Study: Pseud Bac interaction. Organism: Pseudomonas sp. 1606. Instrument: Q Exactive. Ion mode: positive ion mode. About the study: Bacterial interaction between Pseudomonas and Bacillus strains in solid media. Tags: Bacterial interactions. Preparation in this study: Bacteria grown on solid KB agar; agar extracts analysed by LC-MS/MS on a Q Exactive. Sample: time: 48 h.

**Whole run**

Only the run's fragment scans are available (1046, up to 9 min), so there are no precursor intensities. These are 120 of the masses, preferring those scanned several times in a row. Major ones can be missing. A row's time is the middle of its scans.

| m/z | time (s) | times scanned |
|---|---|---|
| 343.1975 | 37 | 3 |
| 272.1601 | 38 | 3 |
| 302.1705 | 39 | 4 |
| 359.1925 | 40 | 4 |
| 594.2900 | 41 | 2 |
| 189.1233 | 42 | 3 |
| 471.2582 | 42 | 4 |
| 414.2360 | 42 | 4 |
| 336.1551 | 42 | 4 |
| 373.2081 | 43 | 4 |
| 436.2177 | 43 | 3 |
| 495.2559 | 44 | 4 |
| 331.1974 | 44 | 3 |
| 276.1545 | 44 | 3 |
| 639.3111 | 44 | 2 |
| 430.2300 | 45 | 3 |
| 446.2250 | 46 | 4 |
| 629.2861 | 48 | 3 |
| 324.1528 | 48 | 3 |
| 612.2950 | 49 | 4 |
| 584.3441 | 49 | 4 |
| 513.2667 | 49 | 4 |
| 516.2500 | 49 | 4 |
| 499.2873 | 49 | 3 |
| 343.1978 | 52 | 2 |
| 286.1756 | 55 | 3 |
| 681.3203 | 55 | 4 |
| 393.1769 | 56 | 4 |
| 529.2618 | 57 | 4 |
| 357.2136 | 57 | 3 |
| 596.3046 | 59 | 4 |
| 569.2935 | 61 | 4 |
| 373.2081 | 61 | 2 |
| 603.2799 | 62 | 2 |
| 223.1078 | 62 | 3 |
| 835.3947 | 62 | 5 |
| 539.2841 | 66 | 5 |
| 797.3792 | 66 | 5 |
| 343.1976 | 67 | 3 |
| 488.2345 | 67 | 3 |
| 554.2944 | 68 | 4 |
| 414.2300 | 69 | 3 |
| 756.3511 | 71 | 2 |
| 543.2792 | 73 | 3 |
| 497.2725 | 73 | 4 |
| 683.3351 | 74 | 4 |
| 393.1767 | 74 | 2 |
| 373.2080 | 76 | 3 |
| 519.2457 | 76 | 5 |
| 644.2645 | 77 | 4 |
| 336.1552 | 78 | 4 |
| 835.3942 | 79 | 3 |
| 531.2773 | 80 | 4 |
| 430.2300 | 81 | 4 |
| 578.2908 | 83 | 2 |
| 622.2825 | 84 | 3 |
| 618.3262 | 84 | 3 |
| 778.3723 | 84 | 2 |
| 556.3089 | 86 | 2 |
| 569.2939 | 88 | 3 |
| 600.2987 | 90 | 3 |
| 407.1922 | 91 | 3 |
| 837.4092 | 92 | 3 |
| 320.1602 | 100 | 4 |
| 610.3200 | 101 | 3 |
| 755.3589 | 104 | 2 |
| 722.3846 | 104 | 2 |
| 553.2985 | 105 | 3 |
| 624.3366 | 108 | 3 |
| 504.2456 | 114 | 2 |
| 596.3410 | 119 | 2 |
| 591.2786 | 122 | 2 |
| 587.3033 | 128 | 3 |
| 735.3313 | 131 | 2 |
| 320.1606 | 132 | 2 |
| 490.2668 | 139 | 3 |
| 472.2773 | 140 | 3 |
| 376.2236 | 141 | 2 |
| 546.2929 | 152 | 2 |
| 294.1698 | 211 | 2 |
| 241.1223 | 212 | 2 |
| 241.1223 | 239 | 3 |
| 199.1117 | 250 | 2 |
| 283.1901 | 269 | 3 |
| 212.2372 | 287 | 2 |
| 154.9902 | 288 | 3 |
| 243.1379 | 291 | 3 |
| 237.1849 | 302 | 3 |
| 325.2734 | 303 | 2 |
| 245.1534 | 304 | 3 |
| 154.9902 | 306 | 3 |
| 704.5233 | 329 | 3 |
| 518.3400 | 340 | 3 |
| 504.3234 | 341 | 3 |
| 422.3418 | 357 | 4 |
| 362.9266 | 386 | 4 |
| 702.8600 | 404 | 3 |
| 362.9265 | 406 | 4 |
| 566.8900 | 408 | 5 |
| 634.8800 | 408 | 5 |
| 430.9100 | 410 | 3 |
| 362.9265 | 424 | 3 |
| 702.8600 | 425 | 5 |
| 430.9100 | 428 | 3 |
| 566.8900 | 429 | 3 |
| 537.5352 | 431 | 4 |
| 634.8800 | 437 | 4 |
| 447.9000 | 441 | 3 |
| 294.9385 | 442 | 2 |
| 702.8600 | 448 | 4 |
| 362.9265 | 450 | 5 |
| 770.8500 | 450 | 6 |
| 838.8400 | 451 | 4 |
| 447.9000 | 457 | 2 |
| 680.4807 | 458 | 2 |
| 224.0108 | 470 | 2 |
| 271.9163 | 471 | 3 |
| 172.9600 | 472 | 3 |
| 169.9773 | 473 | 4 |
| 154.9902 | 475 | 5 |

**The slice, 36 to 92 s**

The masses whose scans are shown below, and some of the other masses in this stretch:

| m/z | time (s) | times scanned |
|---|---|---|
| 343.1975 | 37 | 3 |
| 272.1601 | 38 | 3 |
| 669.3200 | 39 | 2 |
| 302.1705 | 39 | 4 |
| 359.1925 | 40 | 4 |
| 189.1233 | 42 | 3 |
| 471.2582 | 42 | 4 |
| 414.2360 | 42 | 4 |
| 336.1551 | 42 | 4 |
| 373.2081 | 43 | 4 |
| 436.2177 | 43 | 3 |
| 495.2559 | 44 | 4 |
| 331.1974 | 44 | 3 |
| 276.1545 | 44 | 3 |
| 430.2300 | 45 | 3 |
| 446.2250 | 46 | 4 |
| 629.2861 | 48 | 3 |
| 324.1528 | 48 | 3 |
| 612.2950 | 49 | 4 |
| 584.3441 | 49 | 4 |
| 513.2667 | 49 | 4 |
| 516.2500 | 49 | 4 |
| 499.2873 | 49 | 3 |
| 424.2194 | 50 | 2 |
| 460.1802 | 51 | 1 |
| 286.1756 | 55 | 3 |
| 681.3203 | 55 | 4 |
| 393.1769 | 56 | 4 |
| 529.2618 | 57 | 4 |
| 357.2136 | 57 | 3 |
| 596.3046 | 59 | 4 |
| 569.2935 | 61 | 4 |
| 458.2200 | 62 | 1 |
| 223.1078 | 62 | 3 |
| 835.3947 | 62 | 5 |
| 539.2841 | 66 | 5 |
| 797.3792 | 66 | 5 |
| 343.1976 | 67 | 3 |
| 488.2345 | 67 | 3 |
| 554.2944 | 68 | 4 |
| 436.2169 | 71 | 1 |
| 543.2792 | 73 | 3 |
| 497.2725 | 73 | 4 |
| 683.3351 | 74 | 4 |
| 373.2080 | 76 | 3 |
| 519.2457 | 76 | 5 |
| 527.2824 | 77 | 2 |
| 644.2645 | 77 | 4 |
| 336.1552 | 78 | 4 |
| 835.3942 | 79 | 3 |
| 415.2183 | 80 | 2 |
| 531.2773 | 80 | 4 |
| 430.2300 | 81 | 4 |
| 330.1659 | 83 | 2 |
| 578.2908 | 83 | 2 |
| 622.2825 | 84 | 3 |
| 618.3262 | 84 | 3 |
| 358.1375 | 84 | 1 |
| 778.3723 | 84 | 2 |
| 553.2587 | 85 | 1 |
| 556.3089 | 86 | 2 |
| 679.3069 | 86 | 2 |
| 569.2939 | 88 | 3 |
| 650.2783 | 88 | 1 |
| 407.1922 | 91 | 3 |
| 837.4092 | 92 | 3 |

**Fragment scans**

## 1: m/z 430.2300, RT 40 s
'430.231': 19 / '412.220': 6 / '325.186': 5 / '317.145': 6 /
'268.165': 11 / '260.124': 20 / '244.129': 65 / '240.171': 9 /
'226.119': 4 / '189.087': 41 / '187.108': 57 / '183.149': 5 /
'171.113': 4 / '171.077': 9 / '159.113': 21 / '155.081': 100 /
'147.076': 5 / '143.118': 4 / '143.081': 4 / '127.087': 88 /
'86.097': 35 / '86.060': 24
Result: Likely formula C18H31N5O7 ([M+H]+, ion C18H32N5O7+). Confidence 0.88.
Fragment ions:
  86.060 C4H8NO+
  86.097 C5H12N+
  127.087 C6H11N2O+
  143.081 C6H11N2O2+
  147.076 C5H11N2O3+
  155.081 C7H11N2O2+
  159.113 C7H15N2O2+
  171.077 C7H11N2O3+
  183.149 C10H19N2O+
  187.108 C8H15N2O3+
  189.087 C7H13N2O4+
  226.119 C10H16N3O3+
  240.171 C12H22N3O2+
  244.129 C10H18N3O4+
  260.124 C10H18N3O5+
  268.165 C13H22N3O3+
  317.145 C12H21N4O6+
  325.186 C15H25N4O4+
  412.220 C18H30N5O6+
  430.231 C18H32N5O7+ (precursor)

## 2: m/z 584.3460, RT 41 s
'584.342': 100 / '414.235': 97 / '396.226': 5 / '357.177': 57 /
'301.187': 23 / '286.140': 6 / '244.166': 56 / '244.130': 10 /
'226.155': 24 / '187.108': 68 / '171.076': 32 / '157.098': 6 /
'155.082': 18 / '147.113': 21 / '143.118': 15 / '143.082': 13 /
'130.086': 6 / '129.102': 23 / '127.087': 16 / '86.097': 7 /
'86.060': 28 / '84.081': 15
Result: Fragments with one fitting formula: 86.097 C5H12N+, 86.060 C4H8NO+, 84.081 C5H10N+.

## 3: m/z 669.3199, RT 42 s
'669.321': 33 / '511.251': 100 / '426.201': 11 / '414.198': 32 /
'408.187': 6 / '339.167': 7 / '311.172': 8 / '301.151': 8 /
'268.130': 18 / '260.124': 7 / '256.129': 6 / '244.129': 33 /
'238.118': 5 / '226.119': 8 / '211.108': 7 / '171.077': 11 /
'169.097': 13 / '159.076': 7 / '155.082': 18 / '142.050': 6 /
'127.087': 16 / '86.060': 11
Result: Fragments with one fitting formula: 159.076 C6H11N2O3+, 142.050 C6H8NO3+, 86.060 C4H8NO+.

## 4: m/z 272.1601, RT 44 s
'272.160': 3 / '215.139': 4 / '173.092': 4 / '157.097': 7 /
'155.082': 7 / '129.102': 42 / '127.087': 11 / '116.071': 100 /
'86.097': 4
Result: Ion formula probably C12H22N3O4+. Confidence 0.79.
Fragment ions:
  116.071 C5H10NO2+
  127.087 C6H11N2O+
  129.102 C6H13N2O+
  155.082 C7H11N2O2+
  157.097 C7H13N2O2+
  272.160 C12H22N3O4+ (precursor)

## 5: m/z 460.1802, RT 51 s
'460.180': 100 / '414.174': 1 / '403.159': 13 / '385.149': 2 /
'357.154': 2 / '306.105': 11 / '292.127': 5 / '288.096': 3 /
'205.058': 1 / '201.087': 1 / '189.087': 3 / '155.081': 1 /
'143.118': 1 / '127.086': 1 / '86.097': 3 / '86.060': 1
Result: Likely formula C19H27N5O7 ([M+Na]+, ion C19H27N5NaO7+). Another ion of the same compound would help confirm this. Confidence 0.86.
Fragment ions:
  86.060 C4H8NO+
  86.097 C5H12N+
  127.086 C6H11N2O+
  143.118 C7H15N2O+
  155.081 C7H11N2O2+
  189.087 C7H13N2O4+
  201.087 C8H13N2O4+
  205.058 C8H10N2NaO3+
  385.149 C17H22N4NaO5+
  414.174 C18H25N5NaO5+
  460.180 C19H27N5NaO7+ (precursor)

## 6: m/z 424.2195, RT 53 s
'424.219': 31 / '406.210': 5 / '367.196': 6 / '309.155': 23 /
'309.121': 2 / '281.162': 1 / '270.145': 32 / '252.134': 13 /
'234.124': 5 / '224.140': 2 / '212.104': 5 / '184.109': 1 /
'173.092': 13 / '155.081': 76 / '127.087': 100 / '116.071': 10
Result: [M+H]+ of C19H29N5O6; probably NCC(=O)N1CCCC1C(=O)N1CCCC1C(=O)NCC(=O)N1CCCC1C(=O)O or a near isomer. Confidence 0.74. Class: Polypeptides.
Fragment ions:
  116.071 C5H10NO2+
  127.087 C6H11N2O+
  155.081 C7H11N2O2+
  173.092 C7H13N2O3+
  212.104 C9H14N3O3+
  234.124 C12H16N3O2+
  252.134 C12H18N3O3+
  270.145 C12H20N3O4+
  309.155 C14H21N4O4+
  367.196 C17H27N4O5+
  406.210 C19H28N5O5+
  424.219 C19H30N5O6+ (precursor)

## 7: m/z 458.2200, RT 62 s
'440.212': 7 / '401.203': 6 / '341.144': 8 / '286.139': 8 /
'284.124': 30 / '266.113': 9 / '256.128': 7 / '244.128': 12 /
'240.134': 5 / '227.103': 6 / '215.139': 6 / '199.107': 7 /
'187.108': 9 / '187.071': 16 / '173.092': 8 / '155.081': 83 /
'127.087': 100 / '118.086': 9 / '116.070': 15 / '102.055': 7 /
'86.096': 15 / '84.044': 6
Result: Fragments with one fitting formula: 118.086 C5H12NO2+, 116.070 C5H10NO2+, 102.055 C4H8NO2+, 86.096 C5H12N+, 84.044 C4H6NO+.

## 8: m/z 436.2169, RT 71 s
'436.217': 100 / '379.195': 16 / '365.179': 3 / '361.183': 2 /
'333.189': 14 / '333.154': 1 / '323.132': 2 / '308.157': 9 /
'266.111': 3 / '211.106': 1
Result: [M+Na]+ of C18H31N5O6; a weak lead is CCC(C)C(N)C(=O)N1CCCC1C(=O)NC(C)C(=O)NCC(=O)NCC(=O)O or something close to it. Confidence 0.51. Class: Polypeptides.
Fragment ions:
  211.106 C8H16N2NaO3+
  323.132 C12H20N4NaO5+
  333.189 C15H26N4NaO3+
  361.183 C16H26N4NaO4+
  365.179 C15H26N4NaO5+
  436.217 C18H31N5NaO6+ (precursor)

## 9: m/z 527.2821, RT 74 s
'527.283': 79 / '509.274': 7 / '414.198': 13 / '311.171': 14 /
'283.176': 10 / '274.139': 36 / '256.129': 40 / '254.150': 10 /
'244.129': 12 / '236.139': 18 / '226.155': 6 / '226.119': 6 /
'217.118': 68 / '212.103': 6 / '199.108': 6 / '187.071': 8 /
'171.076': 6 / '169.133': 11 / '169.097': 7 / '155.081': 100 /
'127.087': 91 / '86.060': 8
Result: Likely formula C23H38N6O8 ([M+H]+, ion C23H39N6O8+). Confidence 0.90.
Candidates for C23H38N6O8 [M+H]+, with the chance of each:
  CC(C)C(NC(=O)C1CCCN1C(=O)CN)C(=O)NCC(=O)N1CCCC1C(=O)NC(C(=O)O)C(C)O (in silico), p=11%
  not listed, p=89%
Fragment ions:
  86.060 C4H8NO+
  127.087 C6H11N2O+
  155.081 C7H11N2O2+
  169.097 C8H13N2O2+
  169.133 C9H17N2O+
  171.076 C7H11N2O3+
  187.071 C7H11N2O4+
  199.108 C9H15N2O3+
  212.103 C9H14N3O3+
  226.119 C10H16N3O3+
  226.155 C11H20N3O2+
  236.139 C12H18N3O2+
  244.129 C10H18N3O4+
  254.150 C12H20N3O3+
  256.129 C11H18N3O4+
  274.139 C11H20N3O5+
  414.198 C17H28N5O7+
  509.274 C23H37N6O7+
  527.283 C23H39N6O8+ (precursor)

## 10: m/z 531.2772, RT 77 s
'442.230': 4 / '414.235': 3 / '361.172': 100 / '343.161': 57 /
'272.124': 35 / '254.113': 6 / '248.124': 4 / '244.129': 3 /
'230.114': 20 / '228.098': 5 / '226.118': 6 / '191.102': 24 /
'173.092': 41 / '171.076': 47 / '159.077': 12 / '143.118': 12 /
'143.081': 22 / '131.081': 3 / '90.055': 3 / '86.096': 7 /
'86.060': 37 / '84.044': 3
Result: Likely formula C22H38N6O9 ([M+H]+, ion C22H39N6O9+). Confidence 0.97. Class: Carboxylic acids and derivatives.
Fragment ions:
  86.060 C4H8NO+
  86.096 C5H12N+
  143.081 C6H11N2O2+
  143.118 C7H15N2O+
  159.077 C6H11N2O3+
  171.076 C7H11N2O3+
  173.092 C7H13N2O3+
  191.102 C7H15N2O4+
  226.118 C10H16N3O3+
  228.098 C9H14N3O4+
  230.114 C9H16N3O4+
  248.124 C9H18N3O5+
  254.113 C11H16N3O4+
  272.124 C11H18N3O5+
  343.161 C14H23N4O6+
  361.172 C14H25N4O7+
  442.230 C19H32N5O7+

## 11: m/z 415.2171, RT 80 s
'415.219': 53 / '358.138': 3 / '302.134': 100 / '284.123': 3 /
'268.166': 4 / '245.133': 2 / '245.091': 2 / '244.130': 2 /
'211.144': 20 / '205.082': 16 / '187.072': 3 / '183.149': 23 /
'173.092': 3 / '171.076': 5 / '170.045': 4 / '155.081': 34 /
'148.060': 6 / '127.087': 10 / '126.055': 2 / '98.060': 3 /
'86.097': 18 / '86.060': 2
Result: Likely formula C18H30N4O7 ([M+H]+, ion C18H31N4O7+). Confidence 0.94. Class: Polypeptides.
Candidates for C18H30N4O7 [M+H]+, with the chance of each:
  CCC(C)C(N)C(=O)N1CCCC1C(=O)NCC(=O)NC(CCC(=O)O)C(=O)O (in silico), p=7%
  CC(C)CC(N)C(=O)N1CCCC1C(=O)NCC(=O)NC(CCC(=O)O)C(=O)O (in silico), p=6%
  not listed, p=87%
Fragment ions:
  86.097 C5H12N+
  127.087 C6H11N2O+
  148.060 C5H10NO4+
  155.081 C7H11N2O2+
  171.076 C7H11N2O3+
  183.149 C10H19N2O+
  205.082 C7H13N2O5+
  211.144 C11H19N2O2+
  302.134 C12H20N3O6+
  415.219 C18H31N4O7+ (precursor)

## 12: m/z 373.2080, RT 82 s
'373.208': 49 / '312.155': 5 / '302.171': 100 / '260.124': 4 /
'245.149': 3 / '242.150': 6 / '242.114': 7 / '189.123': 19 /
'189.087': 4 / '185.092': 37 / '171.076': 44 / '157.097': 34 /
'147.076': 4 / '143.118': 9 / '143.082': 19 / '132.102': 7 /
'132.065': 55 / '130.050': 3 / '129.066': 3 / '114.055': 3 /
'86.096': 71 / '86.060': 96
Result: Likely formula C16H28N4O6 ([M+H]+, ion C16H29N4O6+). Confidence 0.91.
Candidates for C16H28N4O6 [M+H]+, with the chance of each:
  CC(C)CC(NC(=O)CNC(=O)C(C)N)C(=O)N1CC(O)CC1C(=O)O (in silico), p=18%
  not listed, p=82%
Fragment ions:
  86.060 C4H8NO+
  86.096 C5H12N+
  132.065 C5H10NO3+
  132.102 C6H14NO2+
  143.082 C6H11N2O2+
  143.118 C7H15N2O+
  157.097 C7H13N2O2+
  171.076 C7H11N2O3+
  185.092 C8H13N2O3+
  189.087 C7H13N2O4+
  189.123 C8H17N2O3+
  242.114 C10H16N3O4+
  242.150 C11H20N3O3+
  302.171 C13H24N3O5+
  312.155 C14H22N3O5+
  373.208 C16H29N4O6+ (precursor)

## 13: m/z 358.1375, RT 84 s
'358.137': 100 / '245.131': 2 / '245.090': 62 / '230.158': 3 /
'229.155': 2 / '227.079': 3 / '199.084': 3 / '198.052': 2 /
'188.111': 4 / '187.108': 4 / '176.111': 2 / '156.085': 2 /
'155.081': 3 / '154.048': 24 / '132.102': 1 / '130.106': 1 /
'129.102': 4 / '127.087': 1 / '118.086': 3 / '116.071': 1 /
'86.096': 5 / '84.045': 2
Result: Likely formula C16H21N3O5 ([M+Na]+, ion C16H21N3NaO5+). Confidence 0.92. Class: Carboxylic acids and derivatives. Another ion of the same compound would help confirm this.
Fragment ions:
  86.096 C5H12N+
  118.086 C5H12NO2+
  129.102 C6H13N2O+
  154.048 C5H9NNaO3+
  155.081 C7H11N2O2+
  187.108 C8H15N2O3+
  199.084 C10H12N2NaO+
  227.079 C11H12N2NaO2+
  245.090 C11H14N2NaO3+
  358.137 C16H21N3NaO5+ (precursor)

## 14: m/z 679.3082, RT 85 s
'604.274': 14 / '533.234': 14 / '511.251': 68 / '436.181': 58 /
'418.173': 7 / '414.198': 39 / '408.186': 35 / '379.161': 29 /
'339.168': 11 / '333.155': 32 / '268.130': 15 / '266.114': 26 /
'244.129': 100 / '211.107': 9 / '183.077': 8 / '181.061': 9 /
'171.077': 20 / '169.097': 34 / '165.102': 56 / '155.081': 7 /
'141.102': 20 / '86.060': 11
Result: Likely formula C29H42N8O11 ([M+H]+, ion C29H43N8O11+). A better scan would help confirm this. Confidence 0.86.
Fragment ions:
  86.060 C4H8NO+
  141.102 C7H13N2O+
  155.081 C7H11N2O2+
  165.102 C9H13N2O+
  169.097 C8H13N2O2+
  171.077 C7H11N2O3+
  181.061 C8H9N2O3+
  183.077 C8H11N2O3+
  211.107 C10H15N2O3+
  604.274 C27H38N7O9+

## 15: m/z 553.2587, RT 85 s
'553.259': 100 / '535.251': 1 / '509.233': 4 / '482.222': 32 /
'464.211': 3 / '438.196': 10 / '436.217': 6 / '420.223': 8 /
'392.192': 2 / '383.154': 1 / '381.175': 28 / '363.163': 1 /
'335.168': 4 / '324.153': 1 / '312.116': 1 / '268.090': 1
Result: Comes out with scan 10, and the two masses fit one molecule, C22H38N6O9, as [M+H]+ there and [M+Na]+ here. So this ion is probably C22H38N6NaO9+.

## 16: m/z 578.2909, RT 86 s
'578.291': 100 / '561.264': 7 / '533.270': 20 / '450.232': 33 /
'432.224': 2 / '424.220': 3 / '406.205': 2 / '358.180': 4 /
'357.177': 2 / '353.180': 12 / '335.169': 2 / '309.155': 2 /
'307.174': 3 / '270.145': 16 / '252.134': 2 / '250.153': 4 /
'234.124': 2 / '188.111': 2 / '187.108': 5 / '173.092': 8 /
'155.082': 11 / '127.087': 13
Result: Likely formula C24H41N7O8 ([M+Na]+, ion C24H41N7NaO8+). Confidence 0.97. Class: Polypeptides.
Fragment ions:
  127.087 C6H11N2O+
  155.082 C7H11N2O2+
  173.092 C7H13N2O3+
  187.108 C8H15N2O3+
  234.124 C12H16N3O2+
  250.153 C11H21N3NaO2+
  252.134 C12H18N3O3+
  533.270 C23H38N6NaO7+
  561.264 C24H38N6NaO8+
  578.291 C24H41N7NaO8+ (precursor)

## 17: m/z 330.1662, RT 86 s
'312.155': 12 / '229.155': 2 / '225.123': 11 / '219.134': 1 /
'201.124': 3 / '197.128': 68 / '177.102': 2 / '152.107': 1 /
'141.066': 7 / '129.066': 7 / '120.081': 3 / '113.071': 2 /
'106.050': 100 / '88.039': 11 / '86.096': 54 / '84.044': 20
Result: Composition C14H24N3O6+; not identified further. Confidence 1.00. Class: Carboxylic acids and derivatives.
Candidates, with the chance of each:
  Glu-Leu-Ser, CC(C)CC(NC(=O)C(N)CCC(=O)O)C(=O)NC(CO)C(=O)O as [M+H-H2O]+, p=12%
  CC(C)CC(NC(=O)C1CCC(=O)N1)C(=O)NC(CO)C(=O)O as [M+H]+ (in silico), p=7%
  Glu-Ile-Ser, CCC(C)C(NC(=O)C(N)CCC(=O)O)C(=O)NC(CO)C(=O)O as [M+H-H2O]+, p=4%
  not listed, p=77%
Fragment ions:
  84.044 C4H6NO+
  86.096 C5H12N+
  88.039 C3H6NO2+
  106.050 C3H8NO3+
  129.066 C5H9N2O2+
  141.066 C6H9N2O2+
  197.128 C10H17N2O2+
  225.123 C11H17N2O3+
  312.155 C14H22N3O5+

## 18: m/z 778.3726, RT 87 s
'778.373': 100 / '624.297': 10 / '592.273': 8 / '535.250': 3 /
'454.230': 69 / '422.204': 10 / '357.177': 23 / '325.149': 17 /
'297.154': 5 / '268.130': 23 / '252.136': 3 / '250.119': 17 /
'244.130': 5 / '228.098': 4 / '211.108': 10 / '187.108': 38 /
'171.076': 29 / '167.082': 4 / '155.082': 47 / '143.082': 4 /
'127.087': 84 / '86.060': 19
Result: Likely formula C34H51N9O12 ([M+H]+, ion C34H52N9O12+). Confidence 0.94. Class: Polypeptides.
Candidates for C34H51N9O12 [M+H]+, with the chance of each:
  CC(NC(=O)C1CCCN1C(=O)CNC(=O)C1CC(O)CN1C(=O)C1CCCN1C(=O)CNC(=O)C1CC(O)CN1C(=O)C1CCCN1C(=O)CN)C(=O)O (in silico), p=18%
  not listed, p=82%
Fragment ions:
  86.060 C4H8NO+
  127.087 C6H11N2O+
  143.082 C6H11N2O2+
  155.082 C7H11N2O2+
  167.082 C8H11N2O2+
  171.076 C7H11N2O3+
  187.108 C8H15N2O3+
  211.108 C10H15N2O3+
  250.119 C12H16N3O3+
  778.373 C34H52N9O12+ (precursor)

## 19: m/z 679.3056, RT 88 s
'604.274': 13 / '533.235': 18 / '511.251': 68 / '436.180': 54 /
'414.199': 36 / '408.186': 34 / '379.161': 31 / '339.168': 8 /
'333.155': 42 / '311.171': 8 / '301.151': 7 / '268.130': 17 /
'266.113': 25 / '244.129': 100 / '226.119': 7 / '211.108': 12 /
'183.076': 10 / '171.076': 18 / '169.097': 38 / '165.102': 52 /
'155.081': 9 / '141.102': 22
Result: Likely formula C29H42N8O11 ([M+H]+, ion C29H43N8O11+). Confidence 0.93.
Fragment ions:
  141.102 C7H13N2O+
  155.081 C7H11N2O2+
  165.102 C9H13N2O+
  169.097 C8H13N2O2+
  171.076 C7H11N2O3+
  183.076 C8H11N2O3+
  211.108 C10H15N2O3+
  226.119 C10H16N3O3+
  604.274 C27H38N7O9+

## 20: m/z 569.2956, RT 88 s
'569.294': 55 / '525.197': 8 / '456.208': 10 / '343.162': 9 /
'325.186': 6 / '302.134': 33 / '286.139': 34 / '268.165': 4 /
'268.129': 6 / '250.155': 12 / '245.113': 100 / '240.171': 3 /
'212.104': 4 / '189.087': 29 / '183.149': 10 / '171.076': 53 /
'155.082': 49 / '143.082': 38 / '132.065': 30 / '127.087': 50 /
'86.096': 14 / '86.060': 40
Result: Ion formula probably C25H41N6O9+. Confidence 0.65.
Candidates for C25H40N6O9 [M+H]+, with the chance of each:
  CC(C)CC(NC(=O)C1CCCN1C(=O)CN)C(=O)NCC(=O)N1CC(O)CC1C(=O)N1CC(O)CC1C(=O)O (in silico), p=14%
  not listed, p=86%
Fragment ions:
  86.060 C4H8NO+
  86.096 C5H12N+
  127.087 C6H11N2O+
  132.065 C5H10NO3+
  143.082 C6H11N2O2+
  155.082 C7H11N2O2+
  171.076 C7H11N2O3+
  183.149 C10H19N2O+
  189.087 C7H13N2O4+
  250.155 C13H20N3O2+
  268.129 C12H18N3O4+
  286.139 C12H20N3O5+
  302.134 C12H20N3O6+
  343.162 C14H23N4O6+
  456.208 C19H30N5O8+
  569.294 C25H41N6O9+ (precursor)

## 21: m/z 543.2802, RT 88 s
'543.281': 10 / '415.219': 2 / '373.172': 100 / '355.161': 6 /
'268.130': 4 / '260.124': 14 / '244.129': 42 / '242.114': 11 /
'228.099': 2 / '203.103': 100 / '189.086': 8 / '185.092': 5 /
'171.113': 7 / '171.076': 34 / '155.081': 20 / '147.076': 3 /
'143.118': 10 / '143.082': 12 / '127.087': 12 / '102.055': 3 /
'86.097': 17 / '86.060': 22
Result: Likely formula C23H38N6O9 ([M+H]+, ion C23H39N6O9+). Confidence 0.94.
Fragment ions:
  86.060 C4H8NO+
  86.097 C5H12N+
  127.087 C6H11N2O+
  143.082 C6H11N2O2+
  143.118 C7H15N2O+
  155.081 C7H11N2O2+
  171.076 C7H11N2O3+
  171.113 C8H15N2O2+
  185.092 C8H13N2O3+
  189.086 C7H13N2O4+
  203.103 C8H15N2O4+
  242.114 C10H16N3O4+
  244.129 C10H18N3O4+
  260.124 C10H18N3O5+
  355.161 C15H23N4O6+
  373.172 C15H25N4O7+
  543.281 C23H39N6O9+ (precursor)

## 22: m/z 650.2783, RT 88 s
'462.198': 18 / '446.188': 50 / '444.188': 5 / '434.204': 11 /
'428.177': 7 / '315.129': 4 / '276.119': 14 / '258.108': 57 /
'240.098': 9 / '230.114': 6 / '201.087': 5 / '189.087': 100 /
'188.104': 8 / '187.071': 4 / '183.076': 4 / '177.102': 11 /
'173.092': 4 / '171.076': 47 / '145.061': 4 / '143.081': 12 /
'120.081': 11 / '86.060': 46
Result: Likely formula C28H39N7O11 ([M+H]+, ion C28H40N7O11+). Confidence 0.96. Class: Carboxylic acids and derivatives.
Fragment ions:
  86.060 C4H8NO+
  120.081 C8H10N+
  143.081 C6H11N2O2+
  171.076 C7H11N2O3+
  177.102 C10H13N2O+
  183.076 C8H11N2O3+
  188.104 C7H14N3O3+
  189.087 C7H13N2O4+
  201.087 C8H13N2O4+
  276.119 C10H18N3O6+
  428.177 C17H26N5O8+
  446.188 C17H28N5O9+

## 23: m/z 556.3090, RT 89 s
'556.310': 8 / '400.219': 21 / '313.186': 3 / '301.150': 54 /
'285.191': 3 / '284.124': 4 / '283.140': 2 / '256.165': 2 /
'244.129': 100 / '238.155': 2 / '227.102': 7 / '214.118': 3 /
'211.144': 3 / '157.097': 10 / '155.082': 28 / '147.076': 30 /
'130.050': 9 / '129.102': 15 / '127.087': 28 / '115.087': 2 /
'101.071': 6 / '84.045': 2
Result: Appears at about the same time as scan 16, and together they fit one molecule, C24H41N7O8, as [M+Na]+ there and [M+H]+ here. The ion is then C24H42N7O8+.
Fragment ions:
  101.071 C4H9N2O+
  127.087 C6H11N2O+
  129.102 C6H13N2O+
  130.050 C5H8NO3+
  147.076 C5H11N2O3+
  155.082 C7H11N2O2+
  157.097 C7H13N2O2+
  227.102 C10H15N2O4+
  301.150 C12H21N4O5+
  400.219 C17H30N5O6+
  556.310 C24H42N7O8+ (precursor)

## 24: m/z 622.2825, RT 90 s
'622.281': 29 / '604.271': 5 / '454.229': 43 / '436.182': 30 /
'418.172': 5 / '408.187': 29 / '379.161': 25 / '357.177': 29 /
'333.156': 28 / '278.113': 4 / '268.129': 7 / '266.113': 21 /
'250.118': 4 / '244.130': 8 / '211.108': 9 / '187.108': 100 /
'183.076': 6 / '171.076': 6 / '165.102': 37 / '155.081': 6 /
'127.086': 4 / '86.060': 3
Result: Likely formula C27H39N7O10 ([M+H]+, ion C27H40N7O10+). Confidence 0.95. Class: Polypeptides.
Candidates for C27H39N7O10 [M+H]+, with the chance of each:
  CC(NC(=O)C1CCCN1C(=O)CNC(=O)C1CC(O)CN1C(=O)C1CCCN1C(=O)CNC(=O)C1CCC(=O)N1)C(=O)O (in silico), p=15%
  not listed, p=85%
Fragment ions:
  155.081 C7H11N2O2+
  165.102 C9H13N2O+
  171.076 C7H11N2O3+
  183.076 C8H11N2O3+
  187.108 C8H15N2O3+
  211.108 C10H15N2O3+
  250.118 C12H16N3O3+
  454.229 C20H32N5O7+
  604.271 C27H38N7O9+
  622.281 C27H40N7O10+ (precursor)

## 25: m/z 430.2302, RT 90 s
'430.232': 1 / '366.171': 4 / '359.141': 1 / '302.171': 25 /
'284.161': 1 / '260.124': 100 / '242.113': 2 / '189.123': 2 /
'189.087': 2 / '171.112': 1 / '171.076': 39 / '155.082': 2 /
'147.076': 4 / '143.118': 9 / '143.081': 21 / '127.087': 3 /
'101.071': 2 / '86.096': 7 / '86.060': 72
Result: Likely formula C18H31N5O7 ([M+H]+, ion C18H32N5O7+). Confidence 1.00. Class: Carboxylic acids and derivatives.
Candidates for C18H31N5O7 [M+H]+, with the chance of each:
  CC(C)CC(NC(=O)CN)C(=O)N1CC(O)CC1C(=O)NCC(=O)NC(C)C(=O)O (in silico), p=8%
  CCC(C)C(NC(=O)CN)C(=O)N1CC(O)CC1C(=O)NCC(=O)NC(C)C(=O)O (in silico), p=3%
  not listed, p=89%
Fragment ions:
  86.060 C4H8NO+
  86.096 C5H12N+
  143.081 C6H11N2O2+
  143.118 C7H15N2O+
  147.076 C5H11N2O3+
  171.076 C7H11N2O3+
  260.124 C10H18N3O5+
  302.171 C13H24N3O5+
  430.232 C18H32N5O7+ (precursor)

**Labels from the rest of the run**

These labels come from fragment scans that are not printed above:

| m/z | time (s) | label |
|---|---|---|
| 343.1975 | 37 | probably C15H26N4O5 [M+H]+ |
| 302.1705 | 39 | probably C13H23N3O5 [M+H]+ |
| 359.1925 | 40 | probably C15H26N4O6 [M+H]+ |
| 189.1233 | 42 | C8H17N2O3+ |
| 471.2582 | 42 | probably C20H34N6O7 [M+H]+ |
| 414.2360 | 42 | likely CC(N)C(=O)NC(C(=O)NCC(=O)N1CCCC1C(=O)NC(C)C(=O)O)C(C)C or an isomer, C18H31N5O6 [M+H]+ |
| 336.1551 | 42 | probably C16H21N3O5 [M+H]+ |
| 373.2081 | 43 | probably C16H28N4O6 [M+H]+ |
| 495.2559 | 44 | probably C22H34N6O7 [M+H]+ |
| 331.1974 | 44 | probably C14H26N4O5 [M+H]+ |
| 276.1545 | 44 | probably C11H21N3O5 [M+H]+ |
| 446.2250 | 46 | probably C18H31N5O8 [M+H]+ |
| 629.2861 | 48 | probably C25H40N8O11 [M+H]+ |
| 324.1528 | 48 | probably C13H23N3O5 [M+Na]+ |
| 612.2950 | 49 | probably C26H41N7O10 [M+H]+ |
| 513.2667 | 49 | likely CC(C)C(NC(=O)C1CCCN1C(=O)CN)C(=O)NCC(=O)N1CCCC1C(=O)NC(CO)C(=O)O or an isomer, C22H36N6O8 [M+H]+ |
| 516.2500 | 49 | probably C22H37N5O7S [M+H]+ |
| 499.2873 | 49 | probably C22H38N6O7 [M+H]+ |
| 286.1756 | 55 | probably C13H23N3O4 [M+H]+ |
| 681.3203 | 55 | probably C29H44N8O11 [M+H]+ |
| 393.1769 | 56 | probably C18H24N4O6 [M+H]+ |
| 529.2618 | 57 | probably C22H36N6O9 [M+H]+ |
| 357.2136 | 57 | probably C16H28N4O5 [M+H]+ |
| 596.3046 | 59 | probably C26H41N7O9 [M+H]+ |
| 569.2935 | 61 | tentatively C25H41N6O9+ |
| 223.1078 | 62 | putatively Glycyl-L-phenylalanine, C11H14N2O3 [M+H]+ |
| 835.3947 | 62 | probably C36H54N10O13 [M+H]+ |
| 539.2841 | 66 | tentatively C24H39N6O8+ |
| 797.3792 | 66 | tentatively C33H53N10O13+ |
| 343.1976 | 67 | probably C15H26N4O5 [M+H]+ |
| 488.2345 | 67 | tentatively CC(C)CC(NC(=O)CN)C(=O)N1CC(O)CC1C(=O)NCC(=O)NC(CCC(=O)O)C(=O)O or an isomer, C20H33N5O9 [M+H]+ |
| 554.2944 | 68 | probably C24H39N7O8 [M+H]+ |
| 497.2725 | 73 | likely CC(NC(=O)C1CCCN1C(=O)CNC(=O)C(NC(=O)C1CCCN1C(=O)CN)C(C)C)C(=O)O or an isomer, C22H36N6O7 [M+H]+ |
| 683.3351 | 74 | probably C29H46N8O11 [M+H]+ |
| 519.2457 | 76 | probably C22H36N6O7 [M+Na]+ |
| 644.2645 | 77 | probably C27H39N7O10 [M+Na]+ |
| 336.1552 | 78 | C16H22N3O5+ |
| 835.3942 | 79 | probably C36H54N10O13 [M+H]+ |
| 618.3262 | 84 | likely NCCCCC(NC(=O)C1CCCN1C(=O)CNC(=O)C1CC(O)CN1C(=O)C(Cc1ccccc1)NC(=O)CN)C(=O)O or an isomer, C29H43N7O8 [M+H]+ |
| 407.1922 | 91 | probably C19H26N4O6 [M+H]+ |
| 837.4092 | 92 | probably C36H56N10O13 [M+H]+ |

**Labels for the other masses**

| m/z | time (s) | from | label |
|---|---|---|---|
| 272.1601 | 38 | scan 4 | tentatively C12H22N3O4+ |
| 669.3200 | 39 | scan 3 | no label |
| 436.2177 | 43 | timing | probably [M+Na]+ of the molecule that gives 414.2360 (C18H31N5O6) |
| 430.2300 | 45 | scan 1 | probably C18H31N5O7 [M+H]+ |
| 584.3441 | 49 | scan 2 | no label |
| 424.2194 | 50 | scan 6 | likely NCC(=O)N1CCCC1C(=O)N1CCCC1C(=O)NCC(=O)N1CCCC1C(=O)O or an isomer, C19H29N5O6 [M+H]+ |
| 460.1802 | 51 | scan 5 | probably C19H27N5O7 [M+Na]+ |
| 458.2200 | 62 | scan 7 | no label |
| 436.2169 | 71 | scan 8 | tentatively CCC(C)C(N)C(=O)N1CCCC1C(=O)NC(C)C(=O)NCC(=O)NCC(=O)O or an isomer, C18H31N5O6 [M+Na]+ |
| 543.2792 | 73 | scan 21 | probably C23H38N6O9 [M+H]+ |
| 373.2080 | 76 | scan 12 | probably C16H28N4O6 [M+H]+ |
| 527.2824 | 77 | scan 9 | probably C23H38N6O8 [M+H]+ |
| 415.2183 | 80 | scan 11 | probably C18H30N4O7 [M+H]+ |
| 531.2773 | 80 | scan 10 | probably C22H38N6O9 [M+H]+ |
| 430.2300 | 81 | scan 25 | probably C18H31N5O7 [M+H]+ |
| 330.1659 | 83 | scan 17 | C14H24N3O6+ |
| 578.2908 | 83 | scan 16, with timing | probably [M+Na]+ of the molecule that gives 556.3089 (C24H41N7O8) |
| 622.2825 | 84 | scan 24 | probably C27H39N7O10 [M+H]+ |
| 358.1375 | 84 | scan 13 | probably C16H21N3O5 [M+Na]+ |
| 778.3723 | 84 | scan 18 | probably C34H51N9O12 [M+H]+ |
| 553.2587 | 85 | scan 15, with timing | probably [M+Na]+ of the molecule that gives 531.2773 (C22H38N6O9) |
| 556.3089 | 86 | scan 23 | probably C24H41N7O8 [M+H]+ |
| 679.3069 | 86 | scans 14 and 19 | probably C29H42N8O11 [M+H]+ |
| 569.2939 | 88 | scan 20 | tentatively C25H41N6O9+ |
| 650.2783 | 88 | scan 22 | probably C28H39N7O11 [M+H]+ |

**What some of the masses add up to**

- At 42 s, 2 masses probably come from one molecule, likely CC(N)C(=O)NC(C(=O)NCC(=O)N1CCCC1C(=O)NC(C)C(=O)O)C(C)C or an isomer (C18H31N5O6): 414.2360 [M+H]+ and 436.2177 [M+Na]+.
- At 80 s, 2 masses probably come from one molecule, C22H38N6O9: 531.2773 [M+H]+ and 553.2587 [M+Na]+.
- At 86 s, 2 masses probably come from one molecule, C24H41N7O8: 556.3089 [M+H]+ and 578.2908 [M+Na]+.